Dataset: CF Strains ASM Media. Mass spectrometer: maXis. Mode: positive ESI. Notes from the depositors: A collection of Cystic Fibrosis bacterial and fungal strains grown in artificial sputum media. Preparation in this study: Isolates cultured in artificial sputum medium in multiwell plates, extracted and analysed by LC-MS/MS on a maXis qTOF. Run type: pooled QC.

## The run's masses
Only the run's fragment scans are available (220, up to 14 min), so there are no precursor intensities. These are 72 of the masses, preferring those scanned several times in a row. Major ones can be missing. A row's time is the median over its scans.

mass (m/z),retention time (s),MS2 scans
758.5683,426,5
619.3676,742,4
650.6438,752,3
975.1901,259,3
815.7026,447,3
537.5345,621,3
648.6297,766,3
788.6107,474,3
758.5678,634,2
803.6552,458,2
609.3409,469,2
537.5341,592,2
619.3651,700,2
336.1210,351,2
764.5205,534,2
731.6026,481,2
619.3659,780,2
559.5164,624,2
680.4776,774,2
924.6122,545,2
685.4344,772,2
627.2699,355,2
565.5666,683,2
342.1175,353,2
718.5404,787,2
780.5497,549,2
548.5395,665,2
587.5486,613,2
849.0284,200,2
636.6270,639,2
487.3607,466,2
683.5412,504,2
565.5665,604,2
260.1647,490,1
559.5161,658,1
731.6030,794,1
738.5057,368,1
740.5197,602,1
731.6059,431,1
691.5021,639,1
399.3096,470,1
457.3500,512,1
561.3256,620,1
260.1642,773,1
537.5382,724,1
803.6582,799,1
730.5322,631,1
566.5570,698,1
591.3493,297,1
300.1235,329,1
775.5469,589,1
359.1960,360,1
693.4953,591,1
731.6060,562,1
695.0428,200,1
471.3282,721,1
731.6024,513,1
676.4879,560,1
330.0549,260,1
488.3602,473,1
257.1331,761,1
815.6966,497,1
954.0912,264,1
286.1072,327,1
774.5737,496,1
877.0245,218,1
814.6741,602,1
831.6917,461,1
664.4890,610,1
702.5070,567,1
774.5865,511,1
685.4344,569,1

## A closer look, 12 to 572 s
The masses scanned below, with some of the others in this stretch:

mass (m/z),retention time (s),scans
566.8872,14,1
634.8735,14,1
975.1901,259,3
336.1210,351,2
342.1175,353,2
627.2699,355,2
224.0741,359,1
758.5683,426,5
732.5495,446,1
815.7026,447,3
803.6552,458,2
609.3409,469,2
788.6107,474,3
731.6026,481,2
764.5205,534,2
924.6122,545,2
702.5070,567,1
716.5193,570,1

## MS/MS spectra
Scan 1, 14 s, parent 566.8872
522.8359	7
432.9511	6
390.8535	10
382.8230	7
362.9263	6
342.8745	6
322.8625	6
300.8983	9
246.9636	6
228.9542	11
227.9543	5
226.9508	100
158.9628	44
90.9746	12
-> Reads as salt cluster ion.

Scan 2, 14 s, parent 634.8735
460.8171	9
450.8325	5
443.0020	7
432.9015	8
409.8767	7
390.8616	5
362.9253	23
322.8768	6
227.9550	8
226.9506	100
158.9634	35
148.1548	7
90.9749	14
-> Reads as salt cluster ion.

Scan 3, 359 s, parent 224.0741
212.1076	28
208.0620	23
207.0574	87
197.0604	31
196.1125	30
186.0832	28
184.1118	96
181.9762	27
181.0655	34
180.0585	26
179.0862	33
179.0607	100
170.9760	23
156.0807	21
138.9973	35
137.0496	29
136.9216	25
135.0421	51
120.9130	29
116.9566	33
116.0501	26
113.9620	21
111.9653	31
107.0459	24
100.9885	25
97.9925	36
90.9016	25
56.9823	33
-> By mass alone: 116.0501 C8H6N+.

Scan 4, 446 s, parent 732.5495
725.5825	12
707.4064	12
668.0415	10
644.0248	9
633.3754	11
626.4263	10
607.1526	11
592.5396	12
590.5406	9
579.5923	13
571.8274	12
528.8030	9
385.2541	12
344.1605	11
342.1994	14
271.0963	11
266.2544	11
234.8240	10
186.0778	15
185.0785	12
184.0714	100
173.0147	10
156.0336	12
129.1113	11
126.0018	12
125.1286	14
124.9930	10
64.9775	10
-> The ion is C40H79NO8P+. A better scan would help confirm this.

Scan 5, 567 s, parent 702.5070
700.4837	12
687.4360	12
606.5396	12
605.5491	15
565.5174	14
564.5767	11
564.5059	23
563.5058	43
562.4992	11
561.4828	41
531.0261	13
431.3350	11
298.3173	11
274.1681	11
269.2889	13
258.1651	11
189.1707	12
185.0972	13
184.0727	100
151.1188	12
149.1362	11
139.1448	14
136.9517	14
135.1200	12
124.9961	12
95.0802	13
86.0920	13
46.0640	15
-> Ion formula probably C38H73NO8P+.
Fragment ions:
- 565.5174 C36H69O4+
- 563.5058 C36H67O4+
- 562.4992 C32H69NO4P+
- 185.0972 C13H13O+
- 184.0727 C5H15NO4P+
- 46.0640 C2H8N+

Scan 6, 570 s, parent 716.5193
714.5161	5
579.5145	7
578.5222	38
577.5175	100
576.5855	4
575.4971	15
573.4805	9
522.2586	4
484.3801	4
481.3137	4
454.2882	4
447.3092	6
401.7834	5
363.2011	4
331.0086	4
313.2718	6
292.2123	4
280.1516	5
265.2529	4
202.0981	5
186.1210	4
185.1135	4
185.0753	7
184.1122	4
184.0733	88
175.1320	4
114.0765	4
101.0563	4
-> Ion formula probably C39H75NO8P+.
Fragment ions:
- 577.5175 C37H69O4+
- 313.2718 C19H37O3+
- 184.1122 C13H14N+
- 184.0733 C5H15NO4P+

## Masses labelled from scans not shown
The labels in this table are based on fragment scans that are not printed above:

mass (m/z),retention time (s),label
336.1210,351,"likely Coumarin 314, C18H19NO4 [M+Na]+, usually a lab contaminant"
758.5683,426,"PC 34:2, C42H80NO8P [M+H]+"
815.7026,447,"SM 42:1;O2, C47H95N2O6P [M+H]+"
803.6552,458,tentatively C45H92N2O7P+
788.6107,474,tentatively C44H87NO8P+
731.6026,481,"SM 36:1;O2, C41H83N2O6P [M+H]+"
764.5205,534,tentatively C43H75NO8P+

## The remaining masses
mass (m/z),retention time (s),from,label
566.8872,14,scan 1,probably a salt cluster ion
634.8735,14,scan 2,probably a salt cluster ion
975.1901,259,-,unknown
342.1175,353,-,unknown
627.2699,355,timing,"probably [2M+H]+ of the molecule that gives 336.1210 (likely Coumarin 314), usually a lab contaminant"
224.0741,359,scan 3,unknown
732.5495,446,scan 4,probably C40H79NO8P+
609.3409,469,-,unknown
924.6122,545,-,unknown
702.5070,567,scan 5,tentatively C38H73NO8P+
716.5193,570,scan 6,tentatively C39H75NO8P+

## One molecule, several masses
- At 351 s, 2 masses probably come from one molecule, likely Coumarin 314 (C18H19NO4), usually a lab contaminant: 336.1210 [M+Na]+ and 627.2699 [2M+H]+.